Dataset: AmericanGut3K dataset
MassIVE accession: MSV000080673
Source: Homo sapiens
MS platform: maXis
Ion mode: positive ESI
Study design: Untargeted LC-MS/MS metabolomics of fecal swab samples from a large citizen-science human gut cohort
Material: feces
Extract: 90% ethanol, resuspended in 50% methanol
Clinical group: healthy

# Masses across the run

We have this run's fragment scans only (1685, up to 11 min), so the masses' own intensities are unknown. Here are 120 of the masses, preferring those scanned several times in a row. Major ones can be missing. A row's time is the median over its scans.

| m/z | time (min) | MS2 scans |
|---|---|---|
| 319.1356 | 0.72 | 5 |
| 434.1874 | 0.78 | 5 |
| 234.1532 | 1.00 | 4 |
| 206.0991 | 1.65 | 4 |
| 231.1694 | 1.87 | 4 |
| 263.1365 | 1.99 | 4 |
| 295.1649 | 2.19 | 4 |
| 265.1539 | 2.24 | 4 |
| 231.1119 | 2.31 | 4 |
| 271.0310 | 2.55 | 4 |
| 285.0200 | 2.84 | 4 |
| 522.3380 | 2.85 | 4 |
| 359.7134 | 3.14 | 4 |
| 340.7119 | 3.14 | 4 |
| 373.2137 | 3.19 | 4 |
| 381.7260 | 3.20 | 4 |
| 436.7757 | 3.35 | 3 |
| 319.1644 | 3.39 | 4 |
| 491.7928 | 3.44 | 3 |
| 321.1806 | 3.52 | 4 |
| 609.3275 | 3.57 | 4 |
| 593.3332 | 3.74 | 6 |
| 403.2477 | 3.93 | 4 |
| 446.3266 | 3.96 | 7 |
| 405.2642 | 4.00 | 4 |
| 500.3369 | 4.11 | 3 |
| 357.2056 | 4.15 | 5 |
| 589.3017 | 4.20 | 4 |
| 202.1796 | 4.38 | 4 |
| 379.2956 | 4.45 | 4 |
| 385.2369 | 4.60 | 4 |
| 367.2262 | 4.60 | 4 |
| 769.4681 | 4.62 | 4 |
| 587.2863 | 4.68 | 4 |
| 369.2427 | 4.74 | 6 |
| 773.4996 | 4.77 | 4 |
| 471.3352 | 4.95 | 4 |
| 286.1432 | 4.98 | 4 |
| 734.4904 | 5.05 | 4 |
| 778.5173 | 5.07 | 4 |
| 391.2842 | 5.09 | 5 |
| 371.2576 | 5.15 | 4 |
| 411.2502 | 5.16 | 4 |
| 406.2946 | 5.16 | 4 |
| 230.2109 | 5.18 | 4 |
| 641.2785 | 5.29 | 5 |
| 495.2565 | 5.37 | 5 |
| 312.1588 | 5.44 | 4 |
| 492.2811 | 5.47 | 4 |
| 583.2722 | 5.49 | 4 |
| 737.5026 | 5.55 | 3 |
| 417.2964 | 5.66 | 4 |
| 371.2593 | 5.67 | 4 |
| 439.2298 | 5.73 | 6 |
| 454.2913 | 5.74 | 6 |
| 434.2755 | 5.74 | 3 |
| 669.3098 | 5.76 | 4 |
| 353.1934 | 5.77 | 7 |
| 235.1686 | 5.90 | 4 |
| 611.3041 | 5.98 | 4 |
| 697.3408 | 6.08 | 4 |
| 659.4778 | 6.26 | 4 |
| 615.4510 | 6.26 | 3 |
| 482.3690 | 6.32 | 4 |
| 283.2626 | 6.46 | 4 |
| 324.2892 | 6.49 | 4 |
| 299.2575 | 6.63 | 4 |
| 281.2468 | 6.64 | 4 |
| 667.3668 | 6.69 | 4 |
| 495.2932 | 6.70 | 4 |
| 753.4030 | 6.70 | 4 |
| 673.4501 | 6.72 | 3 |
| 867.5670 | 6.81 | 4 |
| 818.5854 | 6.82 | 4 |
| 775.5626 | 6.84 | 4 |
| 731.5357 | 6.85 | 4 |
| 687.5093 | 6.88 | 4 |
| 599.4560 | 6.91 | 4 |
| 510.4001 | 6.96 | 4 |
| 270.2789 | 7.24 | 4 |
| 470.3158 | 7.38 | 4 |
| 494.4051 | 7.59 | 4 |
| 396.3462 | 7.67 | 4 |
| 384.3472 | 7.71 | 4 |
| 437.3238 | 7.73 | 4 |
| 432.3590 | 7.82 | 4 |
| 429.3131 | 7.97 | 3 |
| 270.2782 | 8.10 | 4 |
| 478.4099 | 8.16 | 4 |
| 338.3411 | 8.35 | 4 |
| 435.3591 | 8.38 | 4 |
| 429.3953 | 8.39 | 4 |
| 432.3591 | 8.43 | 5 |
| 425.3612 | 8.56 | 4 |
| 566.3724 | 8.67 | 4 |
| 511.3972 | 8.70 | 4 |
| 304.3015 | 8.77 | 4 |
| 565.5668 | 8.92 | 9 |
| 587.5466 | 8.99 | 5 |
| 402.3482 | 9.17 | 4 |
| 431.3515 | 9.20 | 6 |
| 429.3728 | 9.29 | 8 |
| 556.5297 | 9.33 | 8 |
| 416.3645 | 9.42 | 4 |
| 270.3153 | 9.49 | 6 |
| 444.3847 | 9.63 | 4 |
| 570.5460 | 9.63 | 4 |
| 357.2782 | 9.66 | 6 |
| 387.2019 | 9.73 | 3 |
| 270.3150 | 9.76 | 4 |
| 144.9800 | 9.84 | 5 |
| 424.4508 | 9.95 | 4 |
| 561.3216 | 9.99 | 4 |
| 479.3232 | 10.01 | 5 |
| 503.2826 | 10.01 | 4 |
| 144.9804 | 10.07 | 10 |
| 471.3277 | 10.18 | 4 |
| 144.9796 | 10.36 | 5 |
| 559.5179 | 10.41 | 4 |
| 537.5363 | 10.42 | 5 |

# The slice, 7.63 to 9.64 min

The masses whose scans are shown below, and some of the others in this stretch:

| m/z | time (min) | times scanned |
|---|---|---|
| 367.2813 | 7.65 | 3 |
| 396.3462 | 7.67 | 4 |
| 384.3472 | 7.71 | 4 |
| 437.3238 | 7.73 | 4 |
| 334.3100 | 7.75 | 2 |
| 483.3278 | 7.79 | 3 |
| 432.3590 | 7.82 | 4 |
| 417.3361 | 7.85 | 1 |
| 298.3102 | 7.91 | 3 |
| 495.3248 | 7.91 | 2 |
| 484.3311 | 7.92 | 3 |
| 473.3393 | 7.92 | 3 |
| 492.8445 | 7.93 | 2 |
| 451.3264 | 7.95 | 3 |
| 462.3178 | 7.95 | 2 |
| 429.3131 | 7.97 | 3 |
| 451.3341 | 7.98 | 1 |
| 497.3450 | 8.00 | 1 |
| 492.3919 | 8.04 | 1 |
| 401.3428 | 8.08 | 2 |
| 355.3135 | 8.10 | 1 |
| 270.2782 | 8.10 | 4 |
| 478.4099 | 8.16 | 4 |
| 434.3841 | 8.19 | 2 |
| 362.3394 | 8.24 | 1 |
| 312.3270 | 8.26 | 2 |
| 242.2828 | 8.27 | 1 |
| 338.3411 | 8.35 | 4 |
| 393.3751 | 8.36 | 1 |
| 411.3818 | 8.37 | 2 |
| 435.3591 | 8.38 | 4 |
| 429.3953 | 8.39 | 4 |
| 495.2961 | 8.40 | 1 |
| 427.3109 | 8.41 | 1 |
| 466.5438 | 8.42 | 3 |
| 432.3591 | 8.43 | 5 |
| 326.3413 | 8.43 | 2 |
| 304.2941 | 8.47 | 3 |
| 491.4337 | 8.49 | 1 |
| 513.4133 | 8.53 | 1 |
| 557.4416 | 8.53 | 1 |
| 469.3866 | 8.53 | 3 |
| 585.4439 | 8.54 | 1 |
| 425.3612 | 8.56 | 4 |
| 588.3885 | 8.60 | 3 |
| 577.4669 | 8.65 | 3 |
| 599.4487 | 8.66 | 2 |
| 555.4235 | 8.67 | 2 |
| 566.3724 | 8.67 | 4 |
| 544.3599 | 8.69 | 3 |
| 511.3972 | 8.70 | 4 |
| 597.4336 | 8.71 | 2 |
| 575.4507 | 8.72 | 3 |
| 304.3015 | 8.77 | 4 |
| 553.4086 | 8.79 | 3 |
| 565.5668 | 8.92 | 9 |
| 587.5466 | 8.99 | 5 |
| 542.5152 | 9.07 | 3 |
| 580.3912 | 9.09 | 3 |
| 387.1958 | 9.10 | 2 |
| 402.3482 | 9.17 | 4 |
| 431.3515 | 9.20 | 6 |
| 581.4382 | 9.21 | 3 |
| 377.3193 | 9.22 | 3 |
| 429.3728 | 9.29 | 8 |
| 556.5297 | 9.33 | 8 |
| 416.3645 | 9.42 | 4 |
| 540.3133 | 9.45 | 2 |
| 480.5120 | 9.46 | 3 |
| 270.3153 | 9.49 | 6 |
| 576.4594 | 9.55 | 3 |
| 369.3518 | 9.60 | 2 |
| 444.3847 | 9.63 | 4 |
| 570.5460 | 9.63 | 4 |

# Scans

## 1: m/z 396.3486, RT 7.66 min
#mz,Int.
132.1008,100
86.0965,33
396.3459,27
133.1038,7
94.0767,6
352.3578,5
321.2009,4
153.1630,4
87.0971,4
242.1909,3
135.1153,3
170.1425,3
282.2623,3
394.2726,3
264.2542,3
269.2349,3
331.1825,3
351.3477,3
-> [M+H]+ of C24H45NO3. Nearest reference: FA 18:1 amide of leucine; the fit is partial. Double-bond position and branching are not determined.
Fragment ions: 86.0965 = C5H12N+; 132.1008 = C6H14NO2+; 135.1153 = C10H15+; 396.3459 = precursor

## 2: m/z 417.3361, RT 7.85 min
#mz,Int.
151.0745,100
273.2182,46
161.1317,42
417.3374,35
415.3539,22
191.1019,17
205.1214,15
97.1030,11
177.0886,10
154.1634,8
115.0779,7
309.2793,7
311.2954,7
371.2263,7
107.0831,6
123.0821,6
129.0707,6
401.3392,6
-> Composition C27H45O3+; not identified further. Confidence 0.98.
Candidates for C27H44O3 [M+H]+, with the chance of each: Tigogenin, CC1CCC2(OC1)OC1CC3C4CCC5CC(O)CCC5(C)C4CCC3(C)C1C2C, p=26%; CC1=C(CCC(C)CO)OC2CC3C4CCC5CC(O)CCC5(C)C4CCC3(C)C12, p=8%; CCCCCCC(C)(C)c1cc(OC)c(C2C3CCC(C)(C2O)C3(C)C)c(OC)c1, p=5%; other, p=61%
Fragment ions: 151.0745 = C9H11O2+; 161.1317 = C12H17+; 205.1214 = C13H17O2+; 273.2182 = C19H29O+; 417.3374 = precursor

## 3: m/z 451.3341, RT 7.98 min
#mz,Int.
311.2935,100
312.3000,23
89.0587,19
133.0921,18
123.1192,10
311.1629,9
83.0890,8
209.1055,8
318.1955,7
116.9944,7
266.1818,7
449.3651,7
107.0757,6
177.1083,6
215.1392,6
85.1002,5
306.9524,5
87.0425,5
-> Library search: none. Formula: undetermined. By mass alone: 89.0587 C4H9O2+, 85.1002 C6H13+. Possible markers: 89.0587 (polyethylene glycol unit).

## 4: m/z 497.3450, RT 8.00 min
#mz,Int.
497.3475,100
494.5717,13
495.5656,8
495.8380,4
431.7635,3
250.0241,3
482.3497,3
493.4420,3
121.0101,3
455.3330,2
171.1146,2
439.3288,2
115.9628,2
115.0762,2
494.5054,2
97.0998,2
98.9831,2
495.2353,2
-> Tentative composition C28H49O7+. This scan alone may not settle the call.

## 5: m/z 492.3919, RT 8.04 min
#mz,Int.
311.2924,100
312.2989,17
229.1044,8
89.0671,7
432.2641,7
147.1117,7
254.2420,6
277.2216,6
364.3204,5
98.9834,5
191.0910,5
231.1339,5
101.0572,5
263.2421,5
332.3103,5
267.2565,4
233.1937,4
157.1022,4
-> [M+NH4]+ of C26H50O7; probably 2-[2-[2-(2-octadecanoyloxyethoxy)ethoxy]ethoxy]acetic acid, CCCCCCCCCCCCCCCCCC(=O)OCCOCCOCCOCC(=O)O or a near isomer. Confidence 0.72.
Fragment ions: 191.0910 = C8H15O5+; 229.1044 = C11H17O5+; 311.2924 = C20H39O2+; 364.3204 = C23H42NO2+

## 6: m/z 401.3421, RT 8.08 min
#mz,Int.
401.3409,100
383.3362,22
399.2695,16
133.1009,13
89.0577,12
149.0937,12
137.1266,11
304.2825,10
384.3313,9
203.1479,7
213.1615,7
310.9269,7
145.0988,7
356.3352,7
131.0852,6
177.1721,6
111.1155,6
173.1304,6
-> Tentative composition C27H45O2+.

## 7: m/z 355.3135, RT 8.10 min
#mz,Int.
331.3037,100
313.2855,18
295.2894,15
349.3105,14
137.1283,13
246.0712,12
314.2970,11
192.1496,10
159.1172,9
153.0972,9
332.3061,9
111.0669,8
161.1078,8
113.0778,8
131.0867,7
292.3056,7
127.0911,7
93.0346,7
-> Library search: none. Formula: undetermined. Neutral losses: C2H4O2 to 295.2894.

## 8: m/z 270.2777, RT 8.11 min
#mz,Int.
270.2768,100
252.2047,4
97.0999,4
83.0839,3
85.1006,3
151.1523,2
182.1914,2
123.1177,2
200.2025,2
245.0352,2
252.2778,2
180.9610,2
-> Tentative composition C17H36NO+. This scan alone may not settle the call.

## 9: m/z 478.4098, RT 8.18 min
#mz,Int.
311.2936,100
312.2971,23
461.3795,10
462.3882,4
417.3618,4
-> Composition C26H56NO6+; not identified further. Much of the strong signal is not assigned to this ion.

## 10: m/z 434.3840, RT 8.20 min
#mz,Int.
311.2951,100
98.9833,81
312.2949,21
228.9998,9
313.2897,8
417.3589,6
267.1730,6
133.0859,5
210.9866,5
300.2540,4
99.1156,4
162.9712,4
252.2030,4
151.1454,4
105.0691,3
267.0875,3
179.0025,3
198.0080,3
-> Likely formula C24H48O5 ([M+NH4]+, ion C24H52NO5+). Much of the strong signal is not assigned to this ion.

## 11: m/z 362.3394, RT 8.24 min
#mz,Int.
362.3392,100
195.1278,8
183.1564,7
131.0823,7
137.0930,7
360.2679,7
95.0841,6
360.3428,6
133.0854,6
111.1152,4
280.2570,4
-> Tentative composition C24H44NO+. This scan alone may not settle the call.

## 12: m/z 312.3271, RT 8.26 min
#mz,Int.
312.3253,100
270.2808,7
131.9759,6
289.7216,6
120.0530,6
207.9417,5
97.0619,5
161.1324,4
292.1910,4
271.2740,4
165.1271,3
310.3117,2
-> Tentative composition C20H42NO+. This scan alone may not settle the call.

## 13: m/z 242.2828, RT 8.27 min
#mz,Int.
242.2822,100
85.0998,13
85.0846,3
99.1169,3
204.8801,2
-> Tentative composition C16H36N+. Confidence 0.85. Likely class: Organonitrogen compounds.
Fragment ions: 85.0998 = C6H13+; 99.1169 = C7H15+; 242.2822 = precursor

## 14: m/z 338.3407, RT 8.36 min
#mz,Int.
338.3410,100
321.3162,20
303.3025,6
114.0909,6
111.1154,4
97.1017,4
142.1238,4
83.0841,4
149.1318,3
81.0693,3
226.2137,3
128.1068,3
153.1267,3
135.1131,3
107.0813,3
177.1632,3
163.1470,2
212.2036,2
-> Composition C22H44NO+; not identified further. Confidence 1.00. Likely class: Fatty Acyls.
Fragment ions: 81.0693 = C6H9+; 83.0841 = C6H11+; 97.1017 = C7H13+; 111.1154 = C8H15+; 114.0909 = C6H12NO+; 128.1068 = C7H14NO+; 149.1318 = C11H17+; 153.1267 = C10H17O+; 163.1470 = C12H19+; 177.1632 = C13H21+; 303.3025 = C22H39+ loss of H2O + NH3; 338.3410 = precursor

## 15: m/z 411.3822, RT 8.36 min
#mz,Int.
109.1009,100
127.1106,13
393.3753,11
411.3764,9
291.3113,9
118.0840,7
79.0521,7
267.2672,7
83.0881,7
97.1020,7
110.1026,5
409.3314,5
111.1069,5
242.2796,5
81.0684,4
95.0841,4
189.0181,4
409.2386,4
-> Likely formula C26H50O3 ([M+H]+, ion C26H51O3+). This scan alone may not settle the call. Confidence 0.72.
Fragment ions: 95.0841 = C7H11+; 109.1009 = C8H13+; 127.1106 = C8H15O+; 267.2672 = C18H35O+; 411.3764 = precursor

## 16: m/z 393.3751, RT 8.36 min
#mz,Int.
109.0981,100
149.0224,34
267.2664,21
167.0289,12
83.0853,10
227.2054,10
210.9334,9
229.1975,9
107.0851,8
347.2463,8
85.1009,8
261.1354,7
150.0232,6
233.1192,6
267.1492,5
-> Tentative composition C26H49O2+. This scan alone may not settle the call. Much of the strong signal is not assigned to this ion.

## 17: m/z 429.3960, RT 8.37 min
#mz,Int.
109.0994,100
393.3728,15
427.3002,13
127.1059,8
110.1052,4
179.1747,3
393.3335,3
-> Tentative composition C26H53O4+. This scan alone may not settle the call. Much of the strong signal is not assigned to this ion.

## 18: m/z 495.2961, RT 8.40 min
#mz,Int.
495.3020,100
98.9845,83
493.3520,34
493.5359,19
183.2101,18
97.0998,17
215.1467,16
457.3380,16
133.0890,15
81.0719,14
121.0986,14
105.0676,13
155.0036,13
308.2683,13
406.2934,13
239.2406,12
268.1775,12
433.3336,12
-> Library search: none. Formula: undetermined. By mass alone: 97.0998 C7H13+.

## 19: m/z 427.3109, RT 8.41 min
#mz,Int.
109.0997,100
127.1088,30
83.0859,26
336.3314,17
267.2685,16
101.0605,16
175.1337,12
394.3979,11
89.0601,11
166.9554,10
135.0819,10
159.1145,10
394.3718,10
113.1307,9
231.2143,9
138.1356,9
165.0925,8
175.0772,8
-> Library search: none. Formula: undetermined. By mass alone: 89.0601 C4H9O2+, 83.0859 C6H11+.

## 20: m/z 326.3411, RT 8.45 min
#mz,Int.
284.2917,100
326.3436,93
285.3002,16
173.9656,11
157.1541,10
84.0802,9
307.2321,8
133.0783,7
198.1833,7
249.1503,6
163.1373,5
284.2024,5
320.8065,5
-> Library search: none. Candidate ion formulas, none certain: C21H44NO+ 0.81. Top candidate: [M+H]+ of C21H43NO. Under C21H44NO+: assigned product ions: 284.2917 C18H38NO+, 198.1833 C12H24NO+, 84.0802 C5H10N+. Neutral losses: C3H6 to 284.2917.

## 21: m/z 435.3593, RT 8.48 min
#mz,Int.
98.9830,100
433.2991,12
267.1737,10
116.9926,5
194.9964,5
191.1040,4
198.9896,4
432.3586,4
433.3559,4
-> [M+H]+ of C24H51O4P; best candidate, uncertain: Tris(2-ethylhexyl)phosphate, CCCCC(CC)COP(=O)(OCC(CC)CCCC)OCC(CC)CCCC. Confidence 0.64. Likely class: Organic phosphoric acids and derivatives.
Candidates for C24H51O4P [M+H]+, with the chance of each: Tris(2-ethylhexyl)phosphate, CCCCC(CC)COP(=O)(OCC(CC)CCCC)OCC(CC)CCCC, p=64%; dodecyl dihexyl phosphate, CCCCCCCCCCCCOP(=O)(OCCCCCC)OCCCCCC, p=8%; trioctyl phosphate, CCCCCCCCOP(=O)(OCCCCCCCC)OCCCCCCCC, p=6%; didodecyl hydrogen phosphate, CCCCCCCCCCCCOP(=O)(O)OCCCCCCCCCCCC, p=3%; other, p=19%
Fragment ions: 98.9830 = H4O4P+

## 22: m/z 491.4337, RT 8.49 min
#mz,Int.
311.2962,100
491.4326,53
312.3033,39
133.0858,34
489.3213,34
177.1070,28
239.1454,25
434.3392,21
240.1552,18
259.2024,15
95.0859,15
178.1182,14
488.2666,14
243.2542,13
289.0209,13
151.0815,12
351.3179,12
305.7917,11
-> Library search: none. Formula: undetermined. By mass alone: 133.0858 C6H13O3+, 95.0859 C7H11+. Possible markers: 133.0858 (polyethylene glycol unit).

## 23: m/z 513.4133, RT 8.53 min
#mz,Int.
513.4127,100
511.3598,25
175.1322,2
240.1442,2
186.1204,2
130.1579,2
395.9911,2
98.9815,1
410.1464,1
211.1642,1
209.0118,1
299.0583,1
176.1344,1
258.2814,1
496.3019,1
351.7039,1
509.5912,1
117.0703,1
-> Tentative composition C28H58NaO6+. This ion alone may not settle the call.

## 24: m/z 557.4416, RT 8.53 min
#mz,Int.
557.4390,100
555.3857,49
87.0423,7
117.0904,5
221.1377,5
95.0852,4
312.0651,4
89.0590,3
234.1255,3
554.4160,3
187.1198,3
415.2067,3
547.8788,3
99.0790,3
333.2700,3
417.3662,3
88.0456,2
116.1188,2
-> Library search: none. Formula: undetermined. By mass alone: 95.0852 C7H11+, 89.0590 C4H9O2+.

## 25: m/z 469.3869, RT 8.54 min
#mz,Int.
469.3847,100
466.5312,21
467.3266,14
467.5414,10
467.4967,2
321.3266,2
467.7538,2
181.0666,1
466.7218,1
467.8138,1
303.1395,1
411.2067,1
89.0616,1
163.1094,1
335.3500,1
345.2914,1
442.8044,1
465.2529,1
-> Tentative composition C26H54NaO5+. This ion alone may not settle the call.

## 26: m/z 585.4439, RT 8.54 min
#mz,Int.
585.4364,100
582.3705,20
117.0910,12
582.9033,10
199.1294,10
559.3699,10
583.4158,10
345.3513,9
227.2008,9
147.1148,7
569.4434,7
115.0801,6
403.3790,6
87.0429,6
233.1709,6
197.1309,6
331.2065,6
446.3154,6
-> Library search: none. Formula: undetermined. By mass alone: 117.0910 C6H13O2+, 87.0429 C4H7O2+.

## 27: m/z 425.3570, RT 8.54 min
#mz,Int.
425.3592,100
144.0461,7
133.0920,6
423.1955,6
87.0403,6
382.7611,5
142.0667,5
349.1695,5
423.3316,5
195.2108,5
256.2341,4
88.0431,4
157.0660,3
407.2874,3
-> Tentative composition C24H50NaO4+. This ion alone may not settle the call.

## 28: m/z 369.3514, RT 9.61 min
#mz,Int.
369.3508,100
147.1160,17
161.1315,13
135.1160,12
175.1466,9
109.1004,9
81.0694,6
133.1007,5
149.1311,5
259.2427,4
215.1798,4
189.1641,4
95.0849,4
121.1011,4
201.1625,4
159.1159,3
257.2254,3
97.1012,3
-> Composition C27H45+; not identified further. Confidence 1.00. Likely class: Steroids and steroid derivatives.
Fragment ions: 81.0694 = C6H9+; 95.0849 = C7H11+; 97.1012 = C7H13+; 109.1004 = C8H13+; 121.1011 = C9H13+; 133.1007 = C10H13+; 135.1160 = C10H15+; 147.1160 = C11H15+; 149.1311 = C11H17+; 159.1159 = C12H15+; 161.1315 = C12H17+; 175.1466 = C13H19+; 201.1625 = C15H21+; 257.2254 = C19H29+; 369.3508 = precursor

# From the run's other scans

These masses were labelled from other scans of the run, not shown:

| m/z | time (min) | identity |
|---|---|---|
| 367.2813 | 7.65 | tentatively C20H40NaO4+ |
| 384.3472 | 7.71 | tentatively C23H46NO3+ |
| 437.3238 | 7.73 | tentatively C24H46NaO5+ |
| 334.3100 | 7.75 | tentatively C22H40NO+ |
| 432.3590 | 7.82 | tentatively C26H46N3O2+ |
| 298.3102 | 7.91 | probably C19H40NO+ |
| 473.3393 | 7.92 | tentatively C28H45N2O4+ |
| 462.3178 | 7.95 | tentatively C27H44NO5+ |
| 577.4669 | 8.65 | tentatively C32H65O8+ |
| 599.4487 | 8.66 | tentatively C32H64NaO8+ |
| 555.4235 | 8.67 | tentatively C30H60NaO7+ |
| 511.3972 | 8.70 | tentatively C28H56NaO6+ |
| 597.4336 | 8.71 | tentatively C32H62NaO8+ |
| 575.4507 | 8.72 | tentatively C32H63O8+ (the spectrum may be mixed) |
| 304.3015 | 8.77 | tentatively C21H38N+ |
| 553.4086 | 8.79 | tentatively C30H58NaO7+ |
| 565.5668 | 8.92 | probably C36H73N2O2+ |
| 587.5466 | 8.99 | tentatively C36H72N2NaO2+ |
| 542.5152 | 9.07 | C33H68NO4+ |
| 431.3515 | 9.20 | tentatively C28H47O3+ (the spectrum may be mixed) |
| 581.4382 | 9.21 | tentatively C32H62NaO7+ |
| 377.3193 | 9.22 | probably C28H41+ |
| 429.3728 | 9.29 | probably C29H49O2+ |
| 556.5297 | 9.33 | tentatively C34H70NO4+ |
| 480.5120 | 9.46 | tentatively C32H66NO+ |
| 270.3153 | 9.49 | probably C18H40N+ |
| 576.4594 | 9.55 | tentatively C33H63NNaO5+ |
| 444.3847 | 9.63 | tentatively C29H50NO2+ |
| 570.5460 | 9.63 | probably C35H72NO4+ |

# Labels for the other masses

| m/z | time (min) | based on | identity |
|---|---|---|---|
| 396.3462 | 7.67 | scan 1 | tentatively FA 18:1 amide of leucine or an isomer, C24H45NO3 [M+H]+ |
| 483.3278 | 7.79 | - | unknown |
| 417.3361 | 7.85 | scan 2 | C27H45O3+ |
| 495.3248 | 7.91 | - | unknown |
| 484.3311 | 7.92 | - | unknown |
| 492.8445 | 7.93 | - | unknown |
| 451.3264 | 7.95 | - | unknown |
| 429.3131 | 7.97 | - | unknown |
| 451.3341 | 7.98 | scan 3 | unknown |
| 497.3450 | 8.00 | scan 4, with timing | tentatively C28H49O7+, though it may just be [M+Na]+ of the molecule that gives 492.3919 (C26H50O7), usually a lab contaminant |
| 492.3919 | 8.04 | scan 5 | likely 2-[2-[2-(2-octadecanoyloxyethoxy)ethoxy]ethoxy]acetic acid or an isomer, C26H50O7 [M+NH4]+, usually a lab contaminant |
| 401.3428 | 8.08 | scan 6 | tentatively C27H45O2+ |
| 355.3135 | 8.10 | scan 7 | unknown |
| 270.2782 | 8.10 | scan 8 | tentatively C17H36NO+ |
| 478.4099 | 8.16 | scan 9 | probably C26H56NO6+ (the spectrum may be mixed) |
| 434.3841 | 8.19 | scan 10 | probably C24H48O5 [M+NH4]+ (the spectrum may be mixed) |
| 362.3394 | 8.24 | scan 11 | tentatively C24H44NO+ |
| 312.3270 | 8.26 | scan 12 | tentatively C20H42NO+ |
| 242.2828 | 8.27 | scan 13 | tentatively C16H36N+ |
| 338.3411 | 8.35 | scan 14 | C22H44NO+ |
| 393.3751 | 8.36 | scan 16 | tentatively C26H49O2+ (the spectrum may be mixed) |
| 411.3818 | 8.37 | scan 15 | probably C26H50O3 [M+H]+ |
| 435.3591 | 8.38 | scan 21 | tentatively Tris(2-ethylhexyl)phosphate, C24H51O4P [M+H]+, usually a lab contaminant |
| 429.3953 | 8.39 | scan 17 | tentatively C26H53O4+ (the spectrum may be mixed) |
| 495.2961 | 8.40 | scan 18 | unknown |
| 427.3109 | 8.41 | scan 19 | unknown |
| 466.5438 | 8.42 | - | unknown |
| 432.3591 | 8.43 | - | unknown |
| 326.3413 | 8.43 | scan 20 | unknown |
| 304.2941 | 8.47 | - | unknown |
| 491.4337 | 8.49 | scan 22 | unknown |
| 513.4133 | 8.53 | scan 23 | tentatively C28H58NaO6+ |
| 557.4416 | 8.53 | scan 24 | unknown |
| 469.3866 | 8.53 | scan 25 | tentatively C26H54NaO5+ |
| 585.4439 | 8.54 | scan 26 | unknown |
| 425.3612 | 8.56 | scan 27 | tentatively C24H50NaO4+ |
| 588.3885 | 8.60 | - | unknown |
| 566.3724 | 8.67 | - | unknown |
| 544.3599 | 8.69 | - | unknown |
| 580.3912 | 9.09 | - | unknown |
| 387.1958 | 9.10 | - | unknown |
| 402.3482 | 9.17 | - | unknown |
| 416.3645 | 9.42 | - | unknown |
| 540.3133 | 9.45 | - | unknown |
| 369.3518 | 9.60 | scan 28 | C27H45+ |